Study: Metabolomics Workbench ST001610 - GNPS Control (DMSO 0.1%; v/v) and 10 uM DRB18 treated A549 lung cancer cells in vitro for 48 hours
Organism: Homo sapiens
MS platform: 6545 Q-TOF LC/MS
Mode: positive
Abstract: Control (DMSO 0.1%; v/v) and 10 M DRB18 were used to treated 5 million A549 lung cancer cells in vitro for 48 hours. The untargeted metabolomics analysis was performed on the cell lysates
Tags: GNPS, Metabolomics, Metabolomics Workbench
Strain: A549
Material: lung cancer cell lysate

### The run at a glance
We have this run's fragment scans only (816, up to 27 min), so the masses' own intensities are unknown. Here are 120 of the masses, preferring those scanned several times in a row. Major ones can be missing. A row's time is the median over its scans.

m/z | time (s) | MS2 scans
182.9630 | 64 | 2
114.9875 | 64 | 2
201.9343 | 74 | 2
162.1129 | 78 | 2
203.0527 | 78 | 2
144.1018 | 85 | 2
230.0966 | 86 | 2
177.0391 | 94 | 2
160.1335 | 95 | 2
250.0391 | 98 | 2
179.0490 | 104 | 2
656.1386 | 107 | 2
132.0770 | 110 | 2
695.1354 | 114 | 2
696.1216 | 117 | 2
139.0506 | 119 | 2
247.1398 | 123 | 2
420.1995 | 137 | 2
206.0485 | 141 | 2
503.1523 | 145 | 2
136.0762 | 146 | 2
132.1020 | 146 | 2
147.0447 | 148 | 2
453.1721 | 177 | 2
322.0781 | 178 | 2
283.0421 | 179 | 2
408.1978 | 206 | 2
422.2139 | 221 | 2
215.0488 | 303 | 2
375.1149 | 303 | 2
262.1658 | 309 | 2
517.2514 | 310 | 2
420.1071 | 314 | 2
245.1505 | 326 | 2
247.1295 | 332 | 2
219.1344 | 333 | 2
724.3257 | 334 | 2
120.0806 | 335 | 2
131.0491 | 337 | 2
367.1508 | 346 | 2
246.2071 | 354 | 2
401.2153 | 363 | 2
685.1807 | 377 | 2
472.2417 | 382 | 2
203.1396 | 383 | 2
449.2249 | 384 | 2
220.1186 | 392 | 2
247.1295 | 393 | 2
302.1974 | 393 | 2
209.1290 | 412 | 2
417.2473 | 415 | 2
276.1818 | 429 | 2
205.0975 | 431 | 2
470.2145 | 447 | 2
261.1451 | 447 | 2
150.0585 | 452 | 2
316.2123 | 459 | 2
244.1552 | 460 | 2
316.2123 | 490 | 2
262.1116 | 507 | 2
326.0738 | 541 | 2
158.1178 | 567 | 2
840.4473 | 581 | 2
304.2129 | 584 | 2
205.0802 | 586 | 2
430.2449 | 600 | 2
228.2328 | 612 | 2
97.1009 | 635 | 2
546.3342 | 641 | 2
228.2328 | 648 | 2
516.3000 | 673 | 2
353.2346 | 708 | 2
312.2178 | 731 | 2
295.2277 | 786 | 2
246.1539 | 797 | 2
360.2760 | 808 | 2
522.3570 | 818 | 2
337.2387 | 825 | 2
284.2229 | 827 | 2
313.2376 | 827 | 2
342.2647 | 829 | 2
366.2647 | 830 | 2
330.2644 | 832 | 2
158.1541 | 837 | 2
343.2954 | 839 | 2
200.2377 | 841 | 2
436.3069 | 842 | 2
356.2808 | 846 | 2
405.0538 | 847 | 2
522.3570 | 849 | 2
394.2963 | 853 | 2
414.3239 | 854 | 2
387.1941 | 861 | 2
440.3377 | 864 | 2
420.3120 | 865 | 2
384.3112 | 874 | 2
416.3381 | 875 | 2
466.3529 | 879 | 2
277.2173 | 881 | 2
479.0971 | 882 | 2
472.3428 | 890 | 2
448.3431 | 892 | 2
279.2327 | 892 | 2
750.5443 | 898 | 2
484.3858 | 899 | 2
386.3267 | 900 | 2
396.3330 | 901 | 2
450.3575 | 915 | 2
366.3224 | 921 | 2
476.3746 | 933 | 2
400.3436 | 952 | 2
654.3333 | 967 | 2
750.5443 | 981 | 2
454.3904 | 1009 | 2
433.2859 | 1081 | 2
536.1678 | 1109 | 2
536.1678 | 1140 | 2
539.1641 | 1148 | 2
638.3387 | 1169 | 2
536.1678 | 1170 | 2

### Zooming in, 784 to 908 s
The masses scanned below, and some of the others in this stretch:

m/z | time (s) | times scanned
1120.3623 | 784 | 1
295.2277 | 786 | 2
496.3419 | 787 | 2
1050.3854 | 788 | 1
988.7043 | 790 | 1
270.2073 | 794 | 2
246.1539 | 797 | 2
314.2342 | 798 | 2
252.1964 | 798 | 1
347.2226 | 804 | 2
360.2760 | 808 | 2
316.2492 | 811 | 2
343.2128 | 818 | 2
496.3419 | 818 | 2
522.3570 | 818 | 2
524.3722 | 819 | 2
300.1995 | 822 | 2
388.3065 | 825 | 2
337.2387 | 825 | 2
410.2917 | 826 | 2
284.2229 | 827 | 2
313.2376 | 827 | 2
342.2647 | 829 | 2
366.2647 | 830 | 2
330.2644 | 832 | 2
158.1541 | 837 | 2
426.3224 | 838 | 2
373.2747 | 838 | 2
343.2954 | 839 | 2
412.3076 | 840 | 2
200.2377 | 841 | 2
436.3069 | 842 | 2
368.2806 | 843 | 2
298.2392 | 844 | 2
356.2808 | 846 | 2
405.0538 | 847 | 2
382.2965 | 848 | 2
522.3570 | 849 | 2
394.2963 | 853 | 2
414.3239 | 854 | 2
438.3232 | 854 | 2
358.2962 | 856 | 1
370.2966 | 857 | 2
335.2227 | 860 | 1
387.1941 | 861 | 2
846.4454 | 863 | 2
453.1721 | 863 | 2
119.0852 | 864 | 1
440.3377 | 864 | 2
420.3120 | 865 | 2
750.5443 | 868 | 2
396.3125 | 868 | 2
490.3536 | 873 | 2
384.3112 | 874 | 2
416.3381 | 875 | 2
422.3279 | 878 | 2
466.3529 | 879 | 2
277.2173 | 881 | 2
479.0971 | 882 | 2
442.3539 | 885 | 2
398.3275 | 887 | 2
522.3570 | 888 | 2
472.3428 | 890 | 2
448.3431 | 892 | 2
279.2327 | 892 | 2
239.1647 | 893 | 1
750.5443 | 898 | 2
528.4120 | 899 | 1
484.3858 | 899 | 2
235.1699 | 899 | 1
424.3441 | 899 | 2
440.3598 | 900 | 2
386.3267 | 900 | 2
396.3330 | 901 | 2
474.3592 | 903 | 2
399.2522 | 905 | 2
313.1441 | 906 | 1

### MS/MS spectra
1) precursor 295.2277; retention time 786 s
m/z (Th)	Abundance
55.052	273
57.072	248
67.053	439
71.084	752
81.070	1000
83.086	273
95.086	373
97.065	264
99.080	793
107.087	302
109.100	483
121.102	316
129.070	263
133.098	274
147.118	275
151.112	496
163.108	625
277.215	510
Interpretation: Ion formula C18H31O3+; adduct and structure open.
Annotated peaks:
67.053: C5H7+
71.084: C5H11+
81.070: C6H9+
83.086: C6H11+
95.086: C7H11+
97.065: C6H9O+
99.080: C6H11O+
109.100: C8H13+
129.070: C10H9+
147.118: C11H15+
151.112: C10H15O+
277.215: C18H29O2+ (loss of H2O)

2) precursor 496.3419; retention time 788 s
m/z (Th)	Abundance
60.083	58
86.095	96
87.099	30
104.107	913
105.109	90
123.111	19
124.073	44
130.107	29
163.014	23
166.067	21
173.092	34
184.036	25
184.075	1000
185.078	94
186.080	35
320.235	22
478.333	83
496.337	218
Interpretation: LPC 16:0, C24H51NO7P, [M]+ (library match). Branching and the place of the chain on the backbone are not determined.
Annotated peaks:
104.107: C5H14NO+
184.036: C4H11NO5P+
184.075: C12H10NO+
496.337: precursor

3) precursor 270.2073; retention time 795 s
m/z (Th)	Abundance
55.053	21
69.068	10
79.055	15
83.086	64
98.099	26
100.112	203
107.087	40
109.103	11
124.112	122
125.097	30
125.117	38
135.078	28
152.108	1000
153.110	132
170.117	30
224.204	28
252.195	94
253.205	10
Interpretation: C15H28NO3+; most likely C15H27NO3 as [M+H]+. No structure assigned. Class: Fatty Acyls.
Annotated peaks:
83.086: C6H11+
100.112: C6H14N+
124.112: C8H14N+
152.108: C9H14NO+
252.195: C15H26NO2+ (loss of H2O)

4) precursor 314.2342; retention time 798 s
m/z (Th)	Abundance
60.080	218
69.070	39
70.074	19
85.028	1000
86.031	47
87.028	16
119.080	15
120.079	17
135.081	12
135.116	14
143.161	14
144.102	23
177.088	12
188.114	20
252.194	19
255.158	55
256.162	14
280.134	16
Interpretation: [M+H]+ of CAR 10:1, C17H31NO4 (rule-based lipid annotation).
Annotated peaks:
60.080: C3H10N+
85.028: C4H5O2+
255.158: C14H23O4+ (loss of C3H9N)

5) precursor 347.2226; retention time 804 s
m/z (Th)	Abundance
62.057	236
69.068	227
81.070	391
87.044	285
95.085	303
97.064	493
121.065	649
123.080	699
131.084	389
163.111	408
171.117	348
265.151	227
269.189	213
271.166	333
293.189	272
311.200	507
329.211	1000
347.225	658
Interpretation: Formula C21H30O4, ion [M+H]+. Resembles Corticosterone (CC12CCC(=O)C=C1CCC1C2C(O)CC2(C)C(C(=O)CO)CCC12) but not peak for peak; possibly an isomer.
Annotated peaks:
81.070: C6H9+
95.085: C7H11+
97.064: C6H9O+
121.065: C8H9O+
123.080: C8H11O+
163.111: C11H15O+
171.117: C13H15+
269.189: C19H25O+ (loss of C2H6O3)
293.189: C21H25O+ (loss of 3 H2O)
311.200: C21H27O2+ (loss of 2 H2O)
329.211: C21H29O3+ (loss of H2O)
347.225: precursor

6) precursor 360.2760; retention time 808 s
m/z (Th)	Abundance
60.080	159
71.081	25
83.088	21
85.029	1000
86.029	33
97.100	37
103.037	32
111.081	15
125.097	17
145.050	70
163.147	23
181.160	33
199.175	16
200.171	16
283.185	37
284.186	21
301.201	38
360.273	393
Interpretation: [M+H]+ of CAR 12:0;O, C19H37NO5 (rule-based lipid annotation).
Annotated peaks:
60.080: C3H10N+
85.029: C4H5O2+
145.050: C6H9O4+
360.273: precursor

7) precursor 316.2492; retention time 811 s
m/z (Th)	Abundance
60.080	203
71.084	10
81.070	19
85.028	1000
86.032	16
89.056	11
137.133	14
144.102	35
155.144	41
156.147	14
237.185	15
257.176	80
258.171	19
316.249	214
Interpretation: [M+H]+ of CAR 10:0, C17H33NO4; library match, given at the level the spectrum supports.
Annotated peaks:
60.080: C3H10N+
81.070: C6H9+
85.028: C4H5O2+
144.102: C7H14NO2+
316.249: precursor

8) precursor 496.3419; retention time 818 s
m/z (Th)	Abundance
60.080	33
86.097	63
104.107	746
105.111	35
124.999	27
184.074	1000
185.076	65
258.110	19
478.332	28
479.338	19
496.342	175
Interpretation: Fragments are those of a lysophosphatidylcholine. Mass fits LPC 16:0, C24H50NO7P, as [M+H]+.
Annotated peaks:
86.097: C5H12N+
104.107: C5H14NO+
184.074: C5H15NO4P+
496.342: precursor

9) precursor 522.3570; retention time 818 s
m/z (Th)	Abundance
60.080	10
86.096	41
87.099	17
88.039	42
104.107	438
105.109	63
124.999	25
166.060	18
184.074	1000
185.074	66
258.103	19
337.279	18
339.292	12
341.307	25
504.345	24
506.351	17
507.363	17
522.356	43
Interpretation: lysophosphatidylcholine; LPC 18:1; C26H52NO7P; [M+H]+.
Annotated peaks:
86.096: C5H12N+
88.039: C3H6NO2+
104.107: C5H14NO+
184.074: C5H15NO4P+
522.356: precursor

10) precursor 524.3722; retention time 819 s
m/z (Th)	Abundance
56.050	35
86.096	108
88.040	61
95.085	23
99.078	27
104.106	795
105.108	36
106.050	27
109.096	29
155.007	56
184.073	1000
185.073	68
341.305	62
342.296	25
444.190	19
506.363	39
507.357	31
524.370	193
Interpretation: Level 3: LPC 18:0 | C26H54NO7P | [M+H]+.
Annotated peaks:
86.096: C5H12N+
88.040: C3H6NO2+
104.106: C5H14NO+
184.073: C5H15NO4P+
341.305: C21H41O3+
524.370: precursor

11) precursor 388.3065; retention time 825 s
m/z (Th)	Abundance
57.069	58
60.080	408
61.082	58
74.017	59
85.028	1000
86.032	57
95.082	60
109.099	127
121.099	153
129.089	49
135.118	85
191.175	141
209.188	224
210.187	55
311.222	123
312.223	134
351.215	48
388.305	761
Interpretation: CAR 14:0;O, C21H41NO5, [M+H]+; acylcarnitine by its class-specific fragments.
Annotated peaks:
57.069: C4H9+
60.080: C3H10N+
85.028: C4H5O2+
135.118: C10H15+
311.222: C18H31O4+
388.305: precursor

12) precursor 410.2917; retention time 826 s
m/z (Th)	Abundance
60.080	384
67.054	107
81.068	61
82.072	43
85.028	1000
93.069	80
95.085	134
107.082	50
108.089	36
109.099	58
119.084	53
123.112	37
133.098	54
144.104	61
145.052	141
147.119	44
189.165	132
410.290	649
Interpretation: Appears at about the same time as scan 11, and the two masses fit one molecule, C21H41NO5, as [M+H]+ there and [M+Na]+ here. Without that clue: Fragments are those of a acylcarnitine. Mass fits CAR 16:3;O, C23H39NO5, as [M+H]+.
Annotated peaks:
60.080: C3H10N+
67.054: C5H7+
85.028: C4H5O2+
93.069: C7H9+
95.085: C7H11+
119.084: C9H11+
145.052: C9H7NO+•
189.165: C14H21+
410.290: precursor

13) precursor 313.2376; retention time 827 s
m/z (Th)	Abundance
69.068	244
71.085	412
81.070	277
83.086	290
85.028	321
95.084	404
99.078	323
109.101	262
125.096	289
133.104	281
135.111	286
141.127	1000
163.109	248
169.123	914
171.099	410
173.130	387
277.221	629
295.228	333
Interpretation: A weak lead: FA 18:2;O2, C18H32O4, [M+H]+.

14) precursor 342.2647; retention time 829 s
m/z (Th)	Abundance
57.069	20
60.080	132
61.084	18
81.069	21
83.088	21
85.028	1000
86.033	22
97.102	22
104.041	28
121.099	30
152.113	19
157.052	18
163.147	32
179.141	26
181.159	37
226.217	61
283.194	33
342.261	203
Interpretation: Tentative: CAR 12:1 (C19H36NO4, [M]+).
Annotated peaks:
60.080: C3H10N+
85.028: C4H5O2+
163.147: C12H19+
342.261: precursor

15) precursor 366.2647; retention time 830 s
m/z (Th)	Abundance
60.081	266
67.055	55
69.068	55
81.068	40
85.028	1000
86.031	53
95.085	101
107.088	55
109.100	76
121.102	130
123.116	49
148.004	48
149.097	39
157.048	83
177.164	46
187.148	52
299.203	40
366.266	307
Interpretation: A weak lead: CAR 14:3, C21H35NO4, [M+H]+.
Annotated peaks:
60.081: C3H10N+
67.055: C5H7+
85.028: C4H5O2+
95.085: C7H11+
109.100: C8H13+
123.116: C9H15+
177.164: C13H21+
187.148: C14H19+
366.266: precursor

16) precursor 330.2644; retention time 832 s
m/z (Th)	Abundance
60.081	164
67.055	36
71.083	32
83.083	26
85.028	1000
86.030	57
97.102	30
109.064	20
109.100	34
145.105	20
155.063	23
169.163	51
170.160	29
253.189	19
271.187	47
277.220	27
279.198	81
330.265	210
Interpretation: Likely the lipid CAR 11:0 (C18H35NO4, [M+H]+). A better scan would help confirm this.
Annotated peaks:
60.081: C3H10N+
85.028: C4H5O2+
330.265: precursor

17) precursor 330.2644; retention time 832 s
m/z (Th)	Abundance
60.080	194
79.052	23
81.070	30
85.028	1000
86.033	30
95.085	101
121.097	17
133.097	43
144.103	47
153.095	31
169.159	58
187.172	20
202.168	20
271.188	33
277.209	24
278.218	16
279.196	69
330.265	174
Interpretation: CAR 11:0, C18H35NO4, [M+H]+; acylcarnitine by its class-specific fragments.
Annotated peaks:
60.080: C3H10N+
85.028: C4H5O2+
95.085: C7H11+
169.159: C11H21O+
330.265: precursor

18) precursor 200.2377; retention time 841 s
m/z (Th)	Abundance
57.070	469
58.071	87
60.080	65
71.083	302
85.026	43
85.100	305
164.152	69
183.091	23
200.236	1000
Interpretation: Ion formula C13H30N+; adduct and structure open. A better scan would help confirm this.

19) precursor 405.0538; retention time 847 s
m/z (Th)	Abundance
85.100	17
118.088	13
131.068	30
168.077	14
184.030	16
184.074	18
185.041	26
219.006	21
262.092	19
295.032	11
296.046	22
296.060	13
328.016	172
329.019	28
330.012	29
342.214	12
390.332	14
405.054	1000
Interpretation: C24H18ClS2+; most likely C24H18ClS2 as [M]+. No structure assigned. A better scan would help confirm this.
Annotated peaks:
185.041: C12H9S+
328.016: C18H13ClS2+•
405.054: precursor
Possible structures for C24H18ClS2 [M]+ (probability):
Clc1ccc(Sc2ccc([S+](c3ccccc3)c3ccccc3)cc2)cc1 (in silico) 0.15
(4-chlorophenyl)-phenyl-(4-phenylsulfanylphenyl)sulfanium, Clc1ccc([S+](c2ccccc2)c2ccc(Sc3ccccc3)cc2)cc1 0.06
something else 0.79

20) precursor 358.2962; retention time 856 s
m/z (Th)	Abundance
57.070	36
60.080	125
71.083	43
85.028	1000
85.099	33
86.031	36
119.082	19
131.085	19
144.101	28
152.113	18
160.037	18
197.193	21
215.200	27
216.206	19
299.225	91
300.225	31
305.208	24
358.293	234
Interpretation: Formula candidates: C20H40NO4+ 0.83. Assuming C20H40NO4+: peaks explained: 85.028 C4H5O2+, 60.080 C3H10N+.

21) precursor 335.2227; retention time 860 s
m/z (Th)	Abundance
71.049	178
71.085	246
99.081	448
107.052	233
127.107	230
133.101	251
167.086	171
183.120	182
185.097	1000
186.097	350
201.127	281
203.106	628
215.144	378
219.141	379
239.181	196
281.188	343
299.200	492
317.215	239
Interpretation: Ion formula C20H31O4+; adduct and structure open.

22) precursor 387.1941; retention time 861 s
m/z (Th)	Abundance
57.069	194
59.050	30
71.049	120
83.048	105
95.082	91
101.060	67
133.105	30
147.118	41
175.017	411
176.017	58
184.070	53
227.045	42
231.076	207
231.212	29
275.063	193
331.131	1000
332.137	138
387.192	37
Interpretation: Losses from the precursor: C4H8 to 331.131. By mass alone: 101.060 C5H9O2+, 57.069 C4H9+. Formula candidates: C24H28NaO3+ 0.10.

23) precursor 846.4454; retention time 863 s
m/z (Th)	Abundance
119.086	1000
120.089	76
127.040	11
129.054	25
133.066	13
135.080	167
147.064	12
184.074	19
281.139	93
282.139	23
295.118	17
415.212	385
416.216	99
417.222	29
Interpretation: Tentatively Eplerenone, COC(=O)C1CC2=CC(=O)CCC2(C)C23OC2CC2(C)C(CCC24CCC(=O)O4)C13 (C24H30O6, [2M+NH4]+). Another ion of the same compound would help confirm this.
Annotated peaks:
119.086: C9H11+
135.080: C9H11O+
281.139: C15H21O5+
415.212: C24H31O6+

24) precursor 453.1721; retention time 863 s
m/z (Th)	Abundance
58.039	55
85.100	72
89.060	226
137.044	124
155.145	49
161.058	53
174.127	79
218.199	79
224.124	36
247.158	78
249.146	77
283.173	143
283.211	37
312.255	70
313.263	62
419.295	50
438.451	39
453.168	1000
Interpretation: By mass alone: 89.060 C4H9O2+.

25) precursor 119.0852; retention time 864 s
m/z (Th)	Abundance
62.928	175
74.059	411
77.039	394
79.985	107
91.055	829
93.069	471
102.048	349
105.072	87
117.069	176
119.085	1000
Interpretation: Tentative composition C9H11+.
Annotated peaks:
77.039: C6H5+ (loss of C3H6)
91.055: C7H7+ (loss of C2H4)
93.069: C7H9+ (loss of C2H2)
119.085: precursor
Possible structures for C9H10 [M+H]+ (probability):
Indane, c1ccc2c(c1)CCC2 0.28
something else 0.72

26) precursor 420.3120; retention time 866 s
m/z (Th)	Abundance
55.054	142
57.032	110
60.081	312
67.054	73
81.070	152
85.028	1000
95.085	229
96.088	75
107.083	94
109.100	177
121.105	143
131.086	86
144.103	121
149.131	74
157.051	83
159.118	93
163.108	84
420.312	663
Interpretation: A weak lead: CAR 18:4, C25H41NO4, [M+H]+.
Annotated peaks:
55.054: C4H7+
60.081: C3H10N+
67.054: C5H7+
81.070: C6H9+
85.028: C4H5O2+
95.085: C7H11+
131.086: C10H11+
144.103: C7H14NO2+
420.312: precursor

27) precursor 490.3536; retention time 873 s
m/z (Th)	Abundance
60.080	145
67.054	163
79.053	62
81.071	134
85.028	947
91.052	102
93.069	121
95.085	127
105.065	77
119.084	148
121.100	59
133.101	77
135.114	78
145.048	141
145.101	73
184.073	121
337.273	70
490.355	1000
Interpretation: A weak lead: CAR 22:5;O, C29H47NO5, [M+H]+.
Annotated peaks:
60.080: C3H10N+
67.054: C5H7+
81.071: C6H9+
85.028: C4H5O2+
95.085: C7H11+
133.101: C10H13+
145.101: C11H13+
337.273: C21H37O3+
490.355: precursor

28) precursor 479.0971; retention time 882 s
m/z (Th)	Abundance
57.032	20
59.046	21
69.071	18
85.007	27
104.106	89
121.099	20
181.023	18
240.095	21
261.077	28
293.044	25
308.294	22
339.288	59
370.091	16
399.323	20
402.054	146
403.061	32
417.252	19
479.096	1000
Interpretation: By mass alone: 104.106 C5H14NO+, 69.071 C5H9+.

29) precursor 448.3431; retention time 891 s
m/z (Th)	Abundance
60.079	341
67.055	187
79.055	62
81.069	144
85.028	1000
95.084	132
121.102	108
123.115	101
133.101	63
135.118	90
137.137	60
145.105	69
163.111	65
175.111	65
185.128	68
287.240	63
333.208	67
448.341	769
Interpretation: Ion formula C27H46NO4+; adduct and structure open. A better scan would help confirm this.
Annotated peaks:
67.055: C5H7+
81.069: C6H9+
85.028: C4H5O2+
121.102: C9H13+
133.101: C10H13+
163.111: C11H15O+
175.111: C12H15O+
448.341: precursor

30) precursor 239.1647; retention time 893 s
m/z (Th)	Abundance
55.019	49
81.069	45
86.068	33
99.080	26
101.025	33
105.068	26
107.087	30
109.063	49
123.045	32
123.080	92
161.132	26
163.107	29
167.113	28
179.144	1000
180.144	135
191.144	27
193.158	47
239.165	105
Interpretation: Tentative composition C14H23O3+.

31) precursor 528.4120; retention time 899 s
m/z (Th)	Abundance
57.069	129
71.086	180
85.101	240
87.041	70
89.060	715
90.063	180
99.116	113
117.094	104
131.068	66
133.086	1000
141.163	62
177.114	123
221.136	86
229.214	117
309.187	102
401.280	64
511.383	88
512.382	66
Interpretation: Tentatively CCCCCCCCCCOCCOCCOCCOCCOCCOCCOCCOCCO or a related isomer (C26H54O9, [M+NH4]+). Class: Organooxygen compounds.
Annotated peaks:
57.069: C4H9+
71.086: C5H11+
85.101: C6H13+
89.060: C4H9O2+
99.116: C7H15+
133.086: C6H13O3+
141.163: C10H21+
177.114: C11H15NO+•
511.383: C26H55O9+ (loss of NH3)

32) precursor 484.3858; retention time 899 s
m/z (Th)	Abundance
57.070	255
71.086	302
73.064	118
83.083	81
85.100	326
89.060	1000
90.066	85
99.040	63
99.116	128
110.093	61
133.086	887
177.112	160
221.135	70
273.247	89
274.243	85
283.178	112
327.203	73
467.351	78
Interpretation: Tentatively CCCCCCCCCCOCCOCCOCCOCCOCCOCCOCCO or a related isomer (C24H50O8, [M+NH4]+). Class: Organooxygen compounds.
Annotated peaks:
57.070: C4H9+
71.086: C5H11+
73.064: C4H9O+
85.100: C6H13+
89.060: C4H9O2+
99.116: C7H15+
133.086: C6H13O3+
177.112: C8H17O4+
327.203: C14H31O8+

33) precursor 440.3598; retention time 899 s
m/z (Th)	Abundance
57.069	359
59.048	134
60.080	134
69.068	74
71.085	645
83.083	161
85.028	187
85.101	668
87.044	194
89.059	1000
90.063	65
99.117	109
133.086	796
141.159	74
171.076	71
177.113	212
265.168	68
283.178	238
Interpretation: Tentatively CCCCCCCCCCOCCOCCOCCOCCOCCOCCO or a related isomer (C22H46O7, [M+NH4]+).
Annotated peaks:
57.069: C4H9+
71.085: C5H11+
85.028: C4H5O2+
85.101: C6H13+
87.044: C4H7O2+
89.059: C4H9O2+
99.117: C7H15+
133.086: C6H13O3+
177.113: C8H17O4+

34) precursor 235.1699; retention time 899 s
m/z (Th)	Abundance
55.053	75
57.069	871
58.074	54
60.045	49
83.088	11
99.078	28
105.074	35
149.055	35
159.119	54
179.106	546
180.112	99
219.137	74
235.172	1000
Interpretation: Losses from the precursor: C4H8 to 179.106. Formula candidates: C15H23O2+ 0.83. Assuming C15H23O2+: assigned product ions: 219.137 C14H19O2+, 179.106 C11H15O2+, 57.069 C4H9+, 55.053 C4H7+.

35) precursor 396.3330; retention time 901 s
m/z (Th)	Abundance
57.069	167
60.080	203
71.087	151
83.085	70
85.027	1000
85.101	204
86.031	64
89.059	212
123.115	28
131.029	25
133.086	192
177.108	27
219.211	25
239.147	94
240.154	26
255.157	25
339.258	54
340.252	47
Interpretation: By mass alone: 89.059 C4H9O2+, 85.101 C6H13+, 83.085 C6H11+, 60.080 C3H10N+, 57.069 C4H9+.

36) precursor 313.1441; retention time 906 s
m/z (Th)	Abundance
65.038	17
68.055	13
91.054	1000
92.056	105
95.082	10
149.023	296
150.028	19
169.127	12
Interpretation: [M+H]+ of C19H20O4; probably Benzyl butyl phthalate, CCCCOC(=O)c1ccccc1C(=O)OCc1ccccc1 or a near isomer. Class: Benzene and substituted derivatives.
Annotated peaks:
91.054: C7H7+
149.023: C8H5O3+

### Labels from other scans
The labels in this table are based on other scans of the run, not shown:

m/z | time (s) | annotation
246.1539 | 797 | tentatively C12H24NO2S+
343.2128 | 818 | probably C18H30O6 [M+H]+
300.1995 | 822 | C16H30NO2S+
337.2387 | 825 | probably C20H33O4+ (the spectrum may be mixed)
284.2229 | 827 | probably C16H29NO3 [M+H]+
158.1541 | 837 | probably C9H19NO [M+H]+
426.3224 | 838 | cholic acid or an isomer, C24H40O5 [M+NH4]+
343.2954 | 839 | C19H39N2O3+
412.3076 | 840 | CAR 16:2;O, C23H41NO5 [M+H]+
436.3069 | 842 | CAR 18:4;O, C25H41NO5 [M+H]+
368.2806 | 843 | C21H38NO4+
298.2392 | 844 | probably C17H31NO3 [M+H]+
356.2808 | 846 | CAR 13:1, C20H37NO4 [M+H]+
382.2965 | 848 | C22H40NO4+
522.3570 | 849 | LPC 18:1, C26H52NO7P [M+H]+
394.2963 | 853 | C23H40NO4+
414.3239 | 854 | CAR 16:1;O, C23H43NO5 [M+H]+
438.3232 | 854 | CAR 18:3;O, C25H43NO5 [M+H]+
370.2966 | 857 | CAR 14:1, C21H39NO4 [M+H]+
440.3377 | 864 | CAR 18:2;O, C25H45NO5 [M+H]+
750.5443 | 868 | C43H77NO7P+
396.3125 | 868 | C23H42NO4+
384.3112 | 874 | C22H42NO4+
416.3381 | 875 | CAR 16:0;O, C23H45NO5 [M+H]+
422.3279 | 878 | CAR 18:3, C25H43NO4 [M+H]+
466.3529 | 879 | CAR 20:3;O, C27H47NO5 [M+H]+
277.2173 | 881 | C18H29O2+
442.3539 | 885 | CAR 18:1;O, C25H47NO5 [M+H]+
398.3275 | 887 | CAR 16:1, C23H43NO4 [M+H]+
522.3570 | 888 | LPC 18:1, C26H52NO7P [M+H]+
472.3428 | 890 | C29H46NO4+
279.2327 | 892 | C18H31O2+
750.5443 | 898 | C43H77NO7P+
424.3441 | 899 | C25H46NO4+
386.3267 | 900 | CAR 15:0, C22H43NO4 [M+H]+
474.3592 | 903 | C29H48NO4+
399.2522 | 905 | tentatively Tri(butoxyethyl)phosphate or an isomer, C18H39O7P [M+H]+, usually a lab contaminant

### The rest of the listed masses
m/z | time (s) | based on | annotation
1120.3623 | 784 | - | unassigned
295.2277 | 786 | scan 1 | C18H31O3+
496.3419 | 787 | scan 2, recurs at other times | putatively LPC 16:0, C24H51NO7P [M]+ (perhaps background, or a peak's tail)
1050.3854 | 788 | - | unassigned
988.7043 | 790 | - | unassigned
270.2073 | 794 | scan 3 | probably C15H27NO3 [M+H]+
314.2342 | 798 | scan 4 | CAR 10:1, C17H31NO4 [M+H]+
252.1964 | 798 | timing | probably [M+H-H2O]+ of the molecule that gives 270.2073 (C15H27NO3)
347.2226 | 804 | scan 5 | tentatively Corticosterone or an isomer, C21H30O4 [M+H]+
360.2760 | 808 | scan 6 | CAR 12:0;O, C19H37NO5 [M+H]+
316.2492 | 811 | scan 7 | putatively CAR 10:0, C17H33NO4 [M+H]+
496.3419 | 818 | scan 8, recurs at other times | LPC 16:0, C24H50NO7P [M+H]+ (perhaps background, or a peak's tail)
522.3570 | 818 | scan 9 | LPC 18:1, C26H52NO7P [M+H]+
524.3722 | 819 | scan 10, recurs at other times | LPC 18:0, C26H54NO7P [M+H]+ (perhaps background, or a peak's tail)
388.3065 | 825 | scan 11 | CAR 14:0;O, C21H41NO5 [M+H]+
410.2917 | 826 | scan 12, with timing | CAR 16:3;O, C23H39NO5 [M+H]+, though it may just be [M+Na]+ of the molecule that gives 388.3065 (CAR 14:0;O)
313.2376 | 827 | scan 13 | tentatively FA 18:2;O2, C18H32O4 [M+H]+
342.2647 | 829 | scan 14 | tentatively CAR 12:1 or an isomer, C19H36NO4 [M]+
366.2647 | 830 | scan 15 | tentatively CAR 14:3, C21H35NO4 [M+H]+
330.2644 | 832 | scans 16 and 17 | likely CAR 11:0, C18H35NO4 [M+H]+
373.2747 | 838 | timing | probably [M+H-2H2O]+ of the molecule that gives 426.3224 (cholic acid or an isomer)
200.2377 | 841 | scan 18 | probably C13H30N+
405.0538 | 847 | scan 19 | probably C24H18ClS2 [M]+
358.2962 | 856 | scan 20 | unassigned
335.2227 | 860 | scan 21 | probably C20H31O4+
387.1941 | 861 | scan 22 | unassigned
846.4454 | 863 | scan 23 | tentatively Eplerenone, C24H30O6 [2M+NH4]+
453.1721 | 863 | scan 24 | unassigned
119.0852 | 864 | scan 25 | tentatively C9H11+
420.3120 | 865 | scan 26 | tentatively CAR 18:4, C25H41NO4 [M+H]+
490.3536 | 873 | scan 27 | tentatively CAR 22:5;O, C29H47NO5 [M+H]+
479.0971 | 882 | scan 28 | unassigned
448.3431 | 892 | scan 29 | probably C27H46NO4+
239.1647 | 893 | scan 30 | tentatively C14H23O3+
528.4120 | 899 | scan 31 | tentatively CCCCCCCCCCOCCOCCOCCOCCOCCOCCOCCOCCO or an isomer, C26H54O9 [M+NH4]+, usually a lab contaminant
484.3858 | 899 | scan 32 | tentatively CCCCCCCCCCOCCOCCOCCOCCOCCOCCOCCO or an isomer, C24H50O8 [M+NH4]+, usually a lab contaminant
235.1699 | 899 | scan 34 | unassigned
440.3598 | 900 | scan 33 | tentatively CCCCCCCCCCOCCOCCOCCOCCOCCOCCO or an isomer, C22H46O7 [M+NH4]+, usually a lab contaminant
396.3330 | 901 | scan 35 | unassigned
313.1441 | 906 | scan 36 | likely Benzyl butyl phthalate or an isomer, C19H20O4 [M+H]+, usually a lab contaminant

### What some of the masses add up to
- At 794 s, 2 masses probably come from one molecule, C15H27NO3: 270.2073 [M+H]+ and 252.1964 [M+H-H2O]+.
- At 838 s, 2 masses probably come from one molecule, cholic acid or an isomer (C24H40O5): 426.3224 [M+NH4]+ and 373.2747 [M+H-2H2O]+.